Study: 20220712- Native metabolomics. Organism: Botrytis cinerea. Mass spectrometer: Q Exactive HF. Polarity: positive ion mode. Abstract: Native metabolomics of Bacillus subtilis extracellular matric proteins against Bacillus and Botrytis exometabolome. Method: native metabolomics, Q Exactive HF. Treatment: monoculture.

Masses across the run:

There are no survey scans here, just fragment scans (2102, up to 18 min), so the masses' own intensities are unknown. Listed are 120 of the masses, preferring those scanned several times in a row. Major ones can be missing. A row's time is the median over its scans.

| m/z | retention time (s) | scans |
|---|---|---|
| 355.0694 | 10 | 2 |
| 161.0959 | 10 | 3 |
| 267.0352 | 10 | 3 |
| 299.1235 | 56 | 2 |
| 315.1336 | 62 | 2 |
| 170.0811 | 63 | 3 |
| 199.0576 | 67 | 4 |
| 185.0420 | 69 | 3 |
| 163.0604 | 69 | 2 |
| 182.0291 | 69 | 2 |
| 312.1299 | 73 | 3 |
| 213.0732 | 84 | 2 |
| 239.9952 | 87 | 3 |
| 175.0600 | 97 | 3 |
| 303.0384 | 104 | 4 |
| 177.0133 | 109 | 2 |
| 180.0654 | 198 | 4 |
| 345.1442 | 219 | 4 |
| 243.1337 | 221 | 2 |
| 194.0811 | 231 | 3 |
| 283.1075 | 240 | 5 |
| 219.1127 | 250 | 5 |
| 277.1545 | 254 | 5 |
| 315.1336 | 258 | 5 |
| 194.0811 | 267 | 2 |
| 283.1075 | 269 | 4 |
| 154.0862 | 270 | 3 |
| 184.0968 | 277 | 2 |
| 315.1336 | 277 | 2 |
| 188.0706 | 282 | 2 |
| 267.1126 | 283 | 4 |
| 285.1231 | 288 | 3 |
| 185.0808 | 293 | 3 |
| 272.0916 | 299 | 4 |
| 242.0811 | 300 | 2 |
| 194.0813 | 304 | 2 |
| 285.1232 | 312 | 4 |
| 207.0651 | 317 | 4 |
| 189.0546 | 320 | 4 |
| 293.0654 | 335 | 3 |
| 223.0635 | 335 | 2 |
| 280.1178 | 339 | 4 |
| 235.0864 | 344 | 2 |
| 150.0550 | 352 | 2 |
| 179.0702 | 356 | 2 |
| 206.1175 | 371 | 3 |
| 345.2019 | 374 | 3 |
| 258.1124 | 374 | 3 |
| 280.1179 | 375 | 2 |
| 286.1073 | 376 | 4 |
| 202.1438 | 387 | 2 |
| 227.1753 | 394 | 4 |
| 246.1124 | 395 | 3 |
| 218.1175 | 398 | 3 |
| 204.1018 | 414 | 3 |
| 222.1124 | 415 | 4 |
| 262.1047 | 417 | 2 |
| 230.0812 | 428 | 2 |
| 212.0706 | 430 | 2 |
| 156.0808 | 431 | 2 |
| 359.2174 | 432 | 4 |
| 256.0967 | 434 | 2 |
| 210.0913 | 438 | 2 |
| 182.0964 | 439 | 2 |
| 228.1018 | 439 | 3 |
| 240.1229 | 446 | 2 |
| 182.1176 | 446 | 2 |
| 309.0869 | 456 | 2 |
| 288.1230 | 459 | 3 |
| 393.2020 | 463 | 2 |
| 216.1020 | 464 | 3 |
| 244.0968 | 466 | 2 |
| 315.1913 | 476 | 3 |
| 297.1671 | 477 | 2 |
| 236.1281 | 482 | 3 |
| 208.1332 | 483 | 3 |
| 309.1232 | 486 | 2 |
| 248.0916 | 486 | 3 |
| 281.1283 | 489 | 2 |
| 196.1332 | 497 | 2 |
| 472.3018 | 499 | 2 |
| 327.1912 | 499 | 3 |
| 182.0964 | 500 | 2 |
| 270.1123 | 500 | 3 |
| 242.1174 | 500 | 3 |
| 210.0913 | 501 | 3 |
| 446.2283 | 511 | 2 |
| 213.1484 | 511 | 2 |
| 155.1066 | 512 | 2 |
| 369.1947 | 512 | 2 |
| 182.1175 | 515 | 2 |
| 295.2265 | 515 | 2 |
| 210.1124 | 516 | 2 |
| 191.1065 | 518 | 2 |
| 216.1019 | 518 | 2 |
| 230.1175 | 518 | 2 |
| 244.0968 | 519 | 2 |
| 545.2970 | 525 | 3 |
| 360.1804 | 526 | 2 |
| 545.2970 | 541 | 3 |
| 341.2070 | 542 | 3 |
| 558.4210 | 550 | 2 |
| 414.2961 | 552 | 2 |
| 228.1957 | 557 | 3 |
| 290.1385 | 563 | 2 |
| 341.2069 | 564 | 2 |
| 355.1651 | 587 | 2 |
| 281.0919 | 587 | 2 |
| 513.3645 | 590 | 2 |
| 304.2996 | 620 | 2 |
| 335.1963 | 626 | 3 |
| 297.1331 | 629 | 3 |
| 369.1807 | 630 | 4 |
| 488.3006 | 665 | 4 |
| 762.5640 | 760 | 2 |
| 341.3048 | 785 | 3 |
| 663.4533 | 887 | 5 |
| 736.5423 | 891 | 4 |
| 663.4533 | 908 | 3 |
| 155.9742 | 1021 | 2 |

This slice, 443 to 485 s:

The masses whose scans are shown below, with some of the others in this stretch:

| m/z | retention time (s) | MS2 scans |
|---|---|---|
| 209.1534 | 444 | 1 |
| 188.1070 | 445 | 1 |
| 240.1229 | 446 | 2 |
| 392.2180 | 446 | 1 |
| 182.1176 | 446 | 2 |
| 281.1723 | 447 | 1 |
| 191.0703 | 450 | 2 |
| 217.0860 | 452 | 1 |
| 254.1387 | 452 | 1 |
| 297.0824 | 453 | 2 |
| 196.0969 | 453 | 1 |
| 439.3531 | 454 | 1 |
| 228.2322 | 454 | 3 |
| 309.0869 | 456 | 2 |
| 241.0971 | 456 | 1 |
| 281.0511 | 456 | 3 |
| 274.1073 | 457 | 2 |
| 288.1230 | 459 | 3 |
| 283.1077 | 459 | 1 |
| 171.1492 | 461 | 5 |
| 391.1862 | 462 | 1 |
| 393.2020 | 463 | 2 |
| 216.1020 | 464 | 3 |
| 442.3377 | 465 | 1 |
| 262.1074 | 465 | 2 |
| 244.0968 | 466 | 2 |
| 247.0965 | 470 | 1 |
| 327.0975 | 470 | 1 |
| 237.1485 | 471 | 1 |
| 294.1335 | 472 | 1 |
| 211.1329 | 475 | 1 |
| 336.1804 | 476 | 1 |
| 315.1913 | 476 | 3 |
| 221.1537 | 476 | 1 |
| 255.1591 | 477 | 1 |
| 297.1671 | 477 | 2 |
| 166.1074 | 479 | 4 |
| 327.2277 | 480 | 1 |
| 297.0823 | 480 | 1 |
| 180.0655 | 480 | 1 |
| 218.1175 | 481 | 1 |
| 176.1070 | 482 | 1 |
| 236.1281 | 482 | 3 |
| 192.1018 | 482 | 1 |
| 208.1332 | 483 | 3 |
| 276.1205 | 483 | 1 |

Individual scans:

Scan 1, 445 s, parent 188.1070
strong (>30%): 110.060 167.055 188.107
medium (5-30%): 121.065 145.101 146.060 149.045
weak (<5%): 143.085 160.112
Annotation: Ion formula probably C12H14NO+. The call may need more than this one scan. Confidence 0.77.
Peaks: 110.060: C6H8NO+ (loss of C6H6); 121.065: C8H9O+ (loss of C4H5N); 143.085: C11H11+ (loss of CH3NO); 145.101: C11H13+ (loss of HNCO); 146.060: C9H8NO+ (loss of C3H6); 160.112: C11H14N+ (loss of CO); 188.107: precursor
Structure candidates for C12H13NO [M+H]+, most likely first: 4-(2-pyrrol-1-ylethyl)phenol, Oc1ccc(CCn2cccc2)cc1: 40%; none of these: 60%

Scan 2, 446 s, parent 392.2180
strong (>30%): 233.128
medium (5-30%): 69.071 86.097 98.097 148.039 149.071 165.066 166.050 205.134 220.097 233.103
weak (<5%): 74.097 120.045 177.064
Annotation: Ion formula probably C20H30N3O5+. Confidence 0.77.
Peaks: 69.071: C5H9+; 74.097: C4H12N+; 86.097: C5H12N+; 98.097: C6H12N+; 120.045: C7H6NO+; 148.039: C8H6NO2+; 149.071: C8H9N2O+; 165.066: C8H9N2O2+; 166.050: C8H8NO3+; 205.134: C12H17N2O+; 220.097: C12H14NO3+; 233.128: C13H17N2O2+

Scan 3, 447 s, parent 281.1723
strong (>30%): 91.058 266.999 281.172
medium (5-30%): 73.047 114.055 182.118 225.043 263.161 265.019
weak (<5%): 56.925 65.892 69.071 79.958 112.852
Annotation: Likely siloxane background ion. Confidence 0.95.

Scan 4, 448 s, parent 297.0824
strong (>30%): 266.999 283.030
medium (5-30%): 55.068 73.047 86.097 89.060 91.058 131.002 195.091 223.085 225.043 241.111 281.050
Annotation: Probably not a sample metabolite as such: iron adduct ion, FeC10H25O4S+. Confidence 0.68.

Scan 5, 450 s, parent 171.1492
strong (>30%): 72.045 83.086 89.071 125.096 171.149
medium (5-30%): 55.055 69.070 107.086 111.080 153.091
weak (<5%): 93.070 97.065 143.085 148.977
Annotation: Ion C9H19N2O+, likely [M+H]+ of C9H18N2O; structure open. Confidence 0.89.
Peaks: 55.055: C4H7+; 69.070: C5H9+; 72.045: C3H6NO+ (loss of C6H13N); 83.086: C6H11+ (loss of C3H8N2O); 89.071: C3H9N2O+ (loss of C6H10); 107.086: C8H11+; 111.080: C7H11O+ (loss of C2H8N2); 125.096: C8H13O+ (loss of CH6N2); 171.149: precursor
Structure candidates for C9H18N2O [M+H]+, most likely first: 3-Cyclohexyl-1,1-dimethylurea, CN(C)C(=O)NC1CCCCC1: 24%; none of these: 76%

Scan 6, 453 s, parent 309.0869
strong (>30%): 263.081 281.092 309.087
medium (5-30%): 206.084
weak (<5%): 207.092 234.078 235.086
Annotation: Likely Flazin, O=C(O)c1cc2c([nH]c3ccccc32)c(-c2ccc(CO)o2)n1 (C17H12N2O4, [M+H]+). Confidence 0.76.
Peaks: 263.081: C16H11N2O2+ (loss of CH2O2); 281.092: C16H13N2O3+ (loss of CO); 309.087: precursor
Structure candidates for C17H12N2O4 [M+H]+, most likely first: Flazin, O=C(O)c1cc2c([nH]c3ccccc32)c(-c2ccc(CO)o2)n1: 76%; none of these: 24%

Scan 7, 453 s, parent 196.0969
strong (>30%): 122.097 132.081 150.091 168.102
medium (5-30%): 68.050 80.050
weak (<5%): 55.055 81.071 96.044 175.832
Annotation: [M+H]+ of C10H13NO3; best candidate, uncertain: 2-(2-formylpyrrol-1-yl)-3-methylbutanoic acid, CC(C)C(C(=O)O)n1cccc1C=O. Confidence 0.56.
Peaks: 68.050: C4H6N+; 80.050: C5H6N+; 122.097: C8H12N+ (loss of C2H2O3); 132.081: C9H10N+ (loss of CH2O2 + H2O); 150.091: C9H12NO+ (loss of CH2O2); 168.102: C9H14NO2+ (loss of CO)
Structure candidates for C10H13NO3 [M+H]+, most likely first: 2-(2-formylpyrrol-1-yl)-3-methylbutanoic acid, CC(C)C(C(=O)O)n1cccc1C=O: 56%; 5-formyl-4-(2-methylpropyl)-1H-pyrrole-3-carboxylic acid, CC(C)Cc1c(C(=O)O)c[nH]c1C=O: 4%; 3-tert-butyl-4-formyl-1H-pyrrole-2-carboxylic acid, CC(C)(C)c1c(C=O)c[nH]c1C(=O)O: 3%; none of these: 37%

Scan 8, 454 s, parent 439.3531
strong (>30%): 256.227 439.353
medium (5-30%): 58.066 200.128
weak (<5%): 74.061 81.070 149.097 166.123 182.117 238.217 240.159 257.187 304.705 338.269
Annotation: [M+H]+ of C25H46N2O4; best candidate, uncertain: CC1(C)CC2(CC(C)(C)N1)OC1(CCCCCCCCCCC1)N(CC(O)CO)C2=O. Confidence 0.62.
Peaks: 58.066: C3H8N+; 74.061: C3H8NO+; 81.070: C6H9+; 149.097: C10H13O+; 166.123: C10H16NO+; 182.117: C10H16NO2+; 200.128: C10H18NO3+; 238.217: C15H28NO+; 240.159: C13H22NO3+; 256.227: C15H30NO2+; 257.187: C13H25N2O3+; 338.269: C20H36NO3+; 439.353: precursor
Structure candidates for C25H46N2O4 [M+H]+, most likely first: CC1(C)CC2(CC(C)(C)N1)OC1(CCCCCCCCCCC1)N(CC(O)CO)C2=O: 62%; none of these: 38%

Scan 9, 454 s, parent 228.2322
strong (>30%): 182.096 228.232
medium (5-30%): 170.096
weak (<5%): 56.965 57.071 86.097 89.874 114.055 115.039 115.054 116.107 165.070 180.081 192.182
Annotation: Ion formula probably C14H30NO+. The call may need more than this one scan.

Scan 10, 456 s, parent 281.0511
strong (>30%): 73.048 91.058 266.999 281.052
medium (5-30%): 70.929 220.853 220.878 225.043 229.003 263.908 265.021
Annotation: Likely siloxane background ion. Confidence 0.95.

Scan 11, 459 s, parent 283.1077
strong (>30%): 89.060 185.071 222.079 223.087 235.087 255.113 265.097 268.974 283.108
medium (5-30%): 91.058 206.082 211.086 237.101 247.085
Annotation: Ion C16H15N2O3+, likely [M+H]+ of C16H14N2O3; structure open. Confidence 0.83.
Peaks: 185.071: C11H9N2O+ (loss of C5H6O2); 206.082: C11H12NO3+ (loss of C5H3N); 211.086: C13H11N2O+ (loss of C3H4O2); 222.079: C14H10N2O+•; 223.087: C14H11N2O+ (loss of C2H4O2); 235.087: C15H11N2O+ (loss of CH4O2); 255.113: C15H15N2O2+ (loss of CO); 265.097: C16H13N2O2+ (loss of H2O); 283.108: precursor
Structure candidates, most likely first: O=C(CO)CCC(=O)c1nccc2c1[nH]c1ccccc12 as [M+H]+ (in silico): 13%; 3,4,5-trihydroxy-1-(9H-pyrido[3,4-b]indol-1-yl)pentan-1-one, O=C(CC(O)C(O)CO)c1nccc2c1[nH]c1ccccc12 as [M+H-H2O]+: 7%; OCC(O)C1C=C(O)c2nccc3c4ccccc4n1c23 as [M+H]+ (in silico): 3%; none of these: 77%

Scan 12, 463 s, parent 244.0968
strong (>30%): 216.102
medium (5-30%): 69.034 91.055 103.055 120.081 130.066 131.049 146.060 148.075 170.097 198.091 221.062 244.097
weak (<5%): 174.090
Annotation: The ion is C14H14NO3+. Confidence 1.00.
Peaks: 69.034: C4H5O+; 91.055: C7H7+; 103.055: C8H7+; 120.081: C8H10N+; 130.066: C9H8N+; 131.049: C9H7O+; 146.060: C9H8NO+ (loss of C5H6O2); 170.097: C12H12N+ (loss of C2H2O3); 198.091: C13H12NO+ (loss of CH2O2); 216.102: C13H14NO2+ (loss of CO); 244.097: precursor

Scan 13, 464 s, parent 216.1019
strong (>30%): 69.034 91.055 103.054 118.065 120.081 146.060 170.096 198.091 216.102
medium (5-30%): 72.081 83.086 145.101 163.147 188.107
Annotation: The ion is C13H14NO2+. Confidence 1.00.
Peaks: 69.034: C4H5O+; 91.055: C7H7+; 103.054: C8H7+; 118.065: C8H8N+ (loss of C5H6O2); 120.081: C8H10N+ (loss of C5H4O2); 145.101: C11H13+ (loss of C2HNO2); 146.060: C9H8NO+ (loss of C4H6O); 170.096: C12H12N+ (loss of CH2O2); 188.107: C12H14NO+ (loss of CO); 198.091: C13H12NO+ (loss of H2O); 216.102: precursor

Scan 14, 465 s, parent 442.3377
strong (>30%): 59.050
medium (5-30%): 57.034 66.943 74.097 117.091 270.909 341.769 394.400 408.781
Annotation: [M+NH4]+ of C21H44O8; best candidate, uncertain: PPG (7), CC(O)COC(C)COC(C)COC(C)COC(C)COC(C)COC(C)CO. Confidence 0.62.
Peaks: 57.034: C3H5O+; 59.050: C3H7O+; 117.091: C6H13O2+
Structure candidates for C21H44O8 [M+NH4]+, most likely first: PPG (7), CC(O)COC(C)COC(C)COC(C)COC(C)COC(C)COC(C)CO: 62%; none of these: 38%

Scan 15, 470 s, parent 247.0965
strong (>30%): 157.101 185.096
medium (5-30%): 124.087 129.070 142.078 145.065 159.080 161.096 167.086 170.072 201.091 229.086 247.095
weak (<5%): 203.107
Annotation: The ion is C14H15O4+. Confidence 1.00.
Peaks: 129.070: C10H9+; 142.078: C11H10+•; 145.065: C10H9O+; 157.101: C12H13+ (loss of C2H2O4); 159.080: C11H11O+ (loss of C3H4O3); 161.096: C11H13O+ (loss of C3H2O3); 167.086: C13H11+ (loss of CH4O4); 185.096: C13H13O+ (loss of CH2O3); 201.091: C13H13O2+ (loss of CH2O2); 203.107: C13H15O2+ (loss of CO2); 229.086: C14H13O3+ (loss of H2O); 247.095: precursor

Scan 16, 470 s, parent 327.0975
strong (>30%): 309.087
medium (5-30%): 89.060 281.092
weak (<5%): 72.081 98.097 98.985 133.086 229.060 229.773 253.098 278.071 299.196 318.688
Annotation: Ion C17H15N2O5+, likely [M+H]+ of C17H14N2O5; structure open. Confidence 0.73.
Peaks: 281.092: C16H13N2O3+ (loss of CH2O2); 309.087: C17H13N2O4+ (loss of H2O)

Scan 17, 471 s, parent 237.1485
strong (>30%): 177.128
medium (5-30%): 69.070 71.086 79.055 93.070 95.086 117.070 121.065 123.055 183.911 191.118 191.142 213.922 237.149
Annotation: The ion is C14H21O3+. Confidence 1.00.
Peaks: 69.070: C5H9+; 71.086: C5H11+; 79.055: C6H7+; 93.070: C7H9+; 95.086: C7H11+; 117.070: C9H9+; 121.065: C8H9O+; 177.128: C12H17O+ (loss of C2H4O2); 237.149: precursor

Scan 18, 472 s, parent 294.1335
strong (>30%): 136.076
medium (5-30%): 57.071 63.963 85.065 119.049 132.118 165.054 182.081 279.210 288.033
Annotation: Ion C15H20NO5+, likely [M+H]+ of C15H19NO5; structure open. Confidence 0.98.
Peaks: 57.071: C4H9+; 85.065: C5H9O+; 119.049: C8H7O+; 136.076: C8H10NO+; 165.054: C9H9O3+; 182.081: C9H12NO3+

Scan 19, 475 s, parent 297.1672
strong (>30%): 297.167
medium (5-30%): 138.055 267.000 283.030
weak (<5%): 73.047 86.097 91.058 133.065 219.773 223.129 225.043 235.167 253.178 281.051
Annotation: Neutral losses: CO2 to 253.178. Small ions: 86.097 C5H12N+. Commonly read as 86.097 (leucine or isoleucine immonium), though other structures fit. Formula: undetermined. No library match.

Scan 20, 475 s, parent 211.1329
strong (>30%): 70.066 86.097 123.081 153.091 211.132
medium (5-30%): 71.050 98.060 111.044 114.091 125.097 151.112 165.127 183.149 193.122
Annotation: Neutral losses: C2H4O2 to 151.112. Small ions: 151.112 C10H15O+, 123.081 C8H11O+, 111.044 C6H7O2+, 86.097 C5H12N+, 71.050 C4H7O+. Commonly read as 86.097 (leucine or isoleucine immonium), though other structures fit. Formula: undetermined. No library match.

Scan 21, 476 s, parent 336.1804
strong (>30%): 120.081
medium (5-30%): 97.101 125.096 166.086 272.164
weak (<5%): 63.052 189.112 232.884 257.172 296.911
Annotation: The ion is C18H26NO5+. Confidence 1.00.
Peaks: 97.101: C7H13+; 120.081: C8H10N+; 125.096: C8H13O+; 166.086: C9H12NO2+; 272.164: C17H22NO2+ (loss of CH2O2 + H2O)

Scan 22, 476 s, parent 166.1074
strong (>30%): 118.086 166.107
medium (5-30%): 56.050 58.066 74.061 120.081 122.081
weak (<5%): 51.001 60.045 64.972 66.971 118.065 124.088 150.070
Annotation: [M+H]+ of C6H15NO4; best candidate, uncertain: 2-hydroxy-N,N-bis(2-hydroxyethyl)ethanamine oxide, [O-][N+](CCO)(CCO)CCO. Confidence 0.63. Likely class: Organonitrogen compounds.
Peaks: 56.050: C3H6N+; 58.066: C3H8N+; 74.061: C3H8NO+ (loss of C3H8O3); 118.086: C5H12NO2+ (loss of CH4O2); 122.081: C4H12NO3+ (loss of C2H4O); 166.107: precursor
Structure candidates for C6H15NO4 [M+H]+, most likely first: 2-hydroxy-N,N-bis(2-hydroxyethyl)ethanamine oxide, [O-][N+](CCO)(CCO)CCO: 63%; none of these: 37%

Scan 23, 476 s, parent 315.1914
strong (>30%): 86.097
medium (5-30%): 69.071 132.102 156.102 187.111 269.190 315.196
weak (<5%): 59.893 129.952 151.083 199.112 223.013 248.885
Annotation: Ion C15H27N2O5+, likely [M+H]+ of C15H26N2O5; structure open. Confidence 0.97.
Peaks: 69.071: C5H9+; 86.097: C5H12N+; 132.102: C6H14NO2+; 156.102: C8H14NO2+

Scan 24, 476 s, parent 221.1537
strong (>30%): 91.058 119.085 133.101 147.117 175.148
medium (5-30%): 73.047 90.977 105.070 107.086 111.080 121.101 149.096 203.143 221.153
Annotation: The ion is C14H21O2+. Confidence 1.00.
Peaks: 105.070: C8H9+; 107.086: C8H11+; 111.080: C7H11O+; 119.085: C9H11+; 121.101: C9H13+; 133.101: C10H13+ (loss of C4H8O2); 147.117: C11H15+ (loss of C3H6O2); 149.096: C10H13O+ (loss of C4H8O); 175.148: C13H19+ (loss of CH2O2); 203.143: C14H19O+ (loss of H2O); 221.153: precursor

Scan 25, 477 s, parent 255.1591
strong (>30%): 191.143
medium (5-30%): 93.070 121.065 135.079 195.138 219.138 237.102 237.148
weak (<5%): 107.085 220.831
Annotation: Ion C14H23O4+, likely [M+H]+ of C14H22O4; structure open. Confidence 0.94.
Peaks: 93.070: C7H9+; 121.065: C8H9O+; 191.143: C13H19O+ (loss of CH2O2 + H2O); 195.138: C12H19O2+ (loss of C2H4O2); 219.138: C14H19O2+ (loss of 2 H2O); 237.148: C14H21O3+ (loss of H2O)

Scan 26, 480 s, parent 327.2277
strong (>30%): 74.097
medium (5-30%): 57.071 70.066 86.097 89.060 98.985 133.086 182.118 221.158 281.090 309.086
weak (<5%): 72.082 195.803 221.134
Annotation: Ion formula probably C17H31N2O4+. Confidence 0.79.
Peaks: 57.071: C4H9+; 70.066: C4H8N+; 72.082: C4H10N+; 74.097: C4H12N+; 86.097: C5H12N+; 182.118: C10H16NO2+

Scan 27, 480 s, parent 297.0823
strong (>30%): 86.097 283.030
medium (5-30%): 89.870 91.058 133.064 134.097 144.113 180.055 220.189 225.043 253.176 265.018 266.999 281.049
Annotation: Small ions: 86.097 C5H12N+. Commonly read as 86.097 (leucine or isoleucine immonium), though other structures fit. Formula: undetermined. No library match.

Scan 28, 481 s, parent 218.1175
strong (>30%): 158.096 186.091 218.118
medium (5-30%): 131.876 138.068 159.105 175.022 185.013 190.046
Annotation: The ion is C13H16NO2+. Confidence 1.00.
Peaks: 158.096: C11H12N+ (loss of C2H4O2); 159.105: C11H13N+•; 186.091: C12H12NO+ (loss of CH4O); 218.118: precursor

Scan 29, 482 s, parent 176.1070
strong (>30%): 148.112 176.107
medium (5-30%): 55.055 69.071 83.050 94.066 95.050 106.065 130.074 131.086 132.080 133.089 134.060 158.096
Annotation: The ion is C11H14NO+. Confidence 0.99.
Peaks: 55.055: C4H7+; 69.071: C5H9+; 83.050: C5H7O+ (loss of C6H7N); 94.066: C6H8N+ (loss of C5H6O); 95.050: C6H7O+ (loss of C5H7N); 106.065: C7H8N+ (loss of C4H6O); 131.086: C10H11+ (loss of CH3NO); 132.080: C9H10N+ (loss of C2H4O); 134.060: C8H8NO+ (loss of C3H6); 148.112: C10H14N+ (loss of CO); 158.096: C11H12N+ (loss of H2O); 176.107: precursor

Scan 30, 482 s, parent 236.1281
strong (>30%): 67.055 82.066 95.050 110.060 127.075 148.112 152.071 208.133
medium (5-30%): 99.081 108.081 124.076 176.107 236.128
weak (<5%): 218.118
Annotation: Ion C13H18NO3+, likely [M+H]+ of C13H17NO3; structure open. Confidence 0.86.
Peaks: 67.055: C5H7+; 82.066: C5H8N+; 95.050: C6H7O+; 99.081: C6H11O+; 108.081: C7H10N+; 110.060: C6H8NO+; 124.076: C7H10NO+; 127.075: C7H11O2+; 148.112: C10H14N+ (loss of C3H4O3); 152.071: C8H10NO2+ (loss of C5H8O); 176.107: C11H14NO+ (loss of C2H4O2); 208.133: C12H18NO2+ (loss of CO); 218.118: C13H16NO2+ (loss of H2O); 236.128: precursor

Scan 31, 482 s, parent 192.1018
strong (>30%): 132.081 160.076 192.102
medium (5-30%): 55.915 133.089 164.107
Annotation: The ion is C11H14NO2+. Confidence 1.00.
Peaks: 132.081: C9H10N+ (loss of C2H4O2); 160.076: C10H10NO+ (loss of CH4O); 164.107: C10H14NO+ (loss of CO); 192.102: precursor

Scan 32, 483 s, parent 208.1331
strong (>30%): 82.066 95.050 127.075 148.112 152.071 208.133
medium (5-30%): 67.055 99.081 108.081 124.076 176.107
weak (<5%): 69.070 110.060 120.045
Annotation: The ion is C12H18NO2+. Confidence 0.99.
Peaks: 67.055: C5H7+; 82.066: C5H8N+; 95.050: C6H7O+; 99.081: C6H11O+; 108.081: C7H10N+; 110.060: C6H8NO+ (loss of C6H10O); 120.045: C7H6NO+ (loss of C5H12O); 124.076: C7H10NO+ (loss of C5H8O); 127.075: C7H11O2+ (loss of C5H7N); 148.112: C10H14N+ (loss of C2H4O2); 152.071: C8H10NO2+ (loss of C4H8); 176.107: C11H14NO+ (loss of CH4O); 208.133: precursor

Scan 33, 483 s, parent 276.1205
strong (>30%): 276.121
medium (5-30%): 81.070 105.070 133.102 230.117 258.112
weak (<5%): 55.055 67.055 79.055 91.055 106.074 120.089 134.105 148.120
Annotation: The ion is C13H19NNaO4+. Another ion of the same compound would help confirm this.

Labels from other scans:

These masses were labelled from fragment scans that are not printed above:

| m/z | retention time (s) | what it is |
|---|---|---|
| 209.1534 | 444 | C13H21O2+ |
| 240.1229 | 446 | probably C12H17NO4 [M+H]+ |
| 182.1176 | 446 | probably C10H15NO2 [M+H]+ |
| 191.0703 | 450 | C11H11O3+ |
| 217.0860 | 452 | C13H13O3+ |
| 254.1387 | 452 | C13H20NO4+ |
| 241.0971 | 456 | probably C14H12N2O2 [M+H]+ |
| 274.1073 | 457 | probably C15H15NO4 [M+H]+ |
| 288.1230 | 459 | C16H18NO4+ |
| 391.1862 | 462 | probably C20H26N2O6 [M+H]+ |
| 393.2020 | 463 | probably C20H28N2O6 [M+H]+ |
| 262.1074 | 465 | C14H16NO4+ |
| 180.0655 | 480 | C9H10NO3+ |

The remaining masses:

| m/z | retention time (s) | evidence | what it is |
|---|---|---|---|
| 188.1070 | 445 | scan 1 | tentatively C12H14NO+ |
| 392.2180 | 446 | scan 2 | tentatively C20H30N3O5+ |
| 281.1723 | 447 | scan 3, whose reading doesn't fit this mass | no label |
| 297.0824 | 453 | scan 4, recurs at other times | probably an iron adduct ion (perhaps background, or a peak's tail) |
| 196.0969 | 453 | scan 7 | tentatively 2-(2-formylpyrrol-1-yl)-3-methylbutanoic acid, C10H13NO3 [M+H]+ |
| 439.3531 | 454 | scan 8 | tentatively CC1(C)CC2(CC(C)(C)N1)OC1(CCCCCCCCCCC1)N(CC(O)CO)C2=O, C25H46N2O4 [M+H]+, usually a lab contaminant |
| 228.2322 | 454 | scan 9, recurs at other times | tentatively C14H30NO+ (perhaps background, or a peak's tail) |
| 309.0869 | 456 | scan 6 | likely Flazin, C17H12N2O4 [M+H]+ |
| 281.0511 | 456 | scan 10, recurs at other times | probably a siloxane background ion (perhaps background, or a peak's tail) |
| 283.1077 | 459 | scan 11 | probably C16H14N2O3 [M+H]+ |
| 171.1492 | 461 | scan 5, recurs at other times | probably C9H18N2O [M+H]+ (perhaps background, or a peak's tail) |
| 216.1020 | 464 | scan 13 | C13H14NO2+ |
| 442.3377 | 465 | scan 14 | tentatively PPG (7), C21H44O8 [M+NH4]+, usually a lab contaminant |
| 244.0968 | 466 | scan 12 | C14H14NO3+ |
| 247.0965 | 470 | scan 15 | C14H15O4+ |
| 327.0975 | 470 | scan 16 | probably C17H14N2O5 [M+H]+ |
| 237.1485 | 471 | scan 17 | C14H21O3+ |
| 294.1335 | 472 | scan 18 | probably C15H19NO5 [M+H]+ |
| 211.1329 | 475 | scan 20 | no label |
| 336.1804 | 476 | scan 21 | C18H26NO5+ |
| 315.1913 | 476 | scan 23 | probably C15H26N2O5 [M+H]+ |
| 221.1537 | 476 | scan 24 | C14H21O2+ |
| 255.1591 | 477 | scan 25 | probably C14H22O4 [M+H]+ |
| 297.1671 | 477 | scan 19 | no label |
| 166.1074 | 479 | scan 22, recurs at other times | tentatively 2-hydroxy-N,N-bis(2-hydroxyethyl)ethanamine oxide, C6H15NO4 [M+H]+, usually a lab contaminant (perhaps background, or a peak's tail) |
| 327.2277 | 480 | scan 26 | tentatively C17H31N2O4+ |
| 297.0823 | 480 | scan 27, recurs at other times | no label (perhaps background, or a peak's tail) |
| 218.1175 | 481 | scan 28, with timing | probably [M+H-H2O]+ of the molecule that gives 236.1281 (C13H17NO3) |
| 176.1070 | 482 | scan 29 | C11H14NO+ |
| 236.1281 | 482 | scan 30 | probably C13H17NO3 [M+H]+ |
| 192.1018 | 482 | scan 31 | C11H14NO2+ |
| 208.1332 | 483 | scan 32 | C12H18NO2+ |
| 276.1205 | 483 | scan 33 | probably C13H19NNaO4+ |

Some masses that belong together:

- At 482 s, 2 masses probably come from one molecule, C13H17NO3: 236.1281 [M+H]+ and 218.1175 [M+H-H2O]+.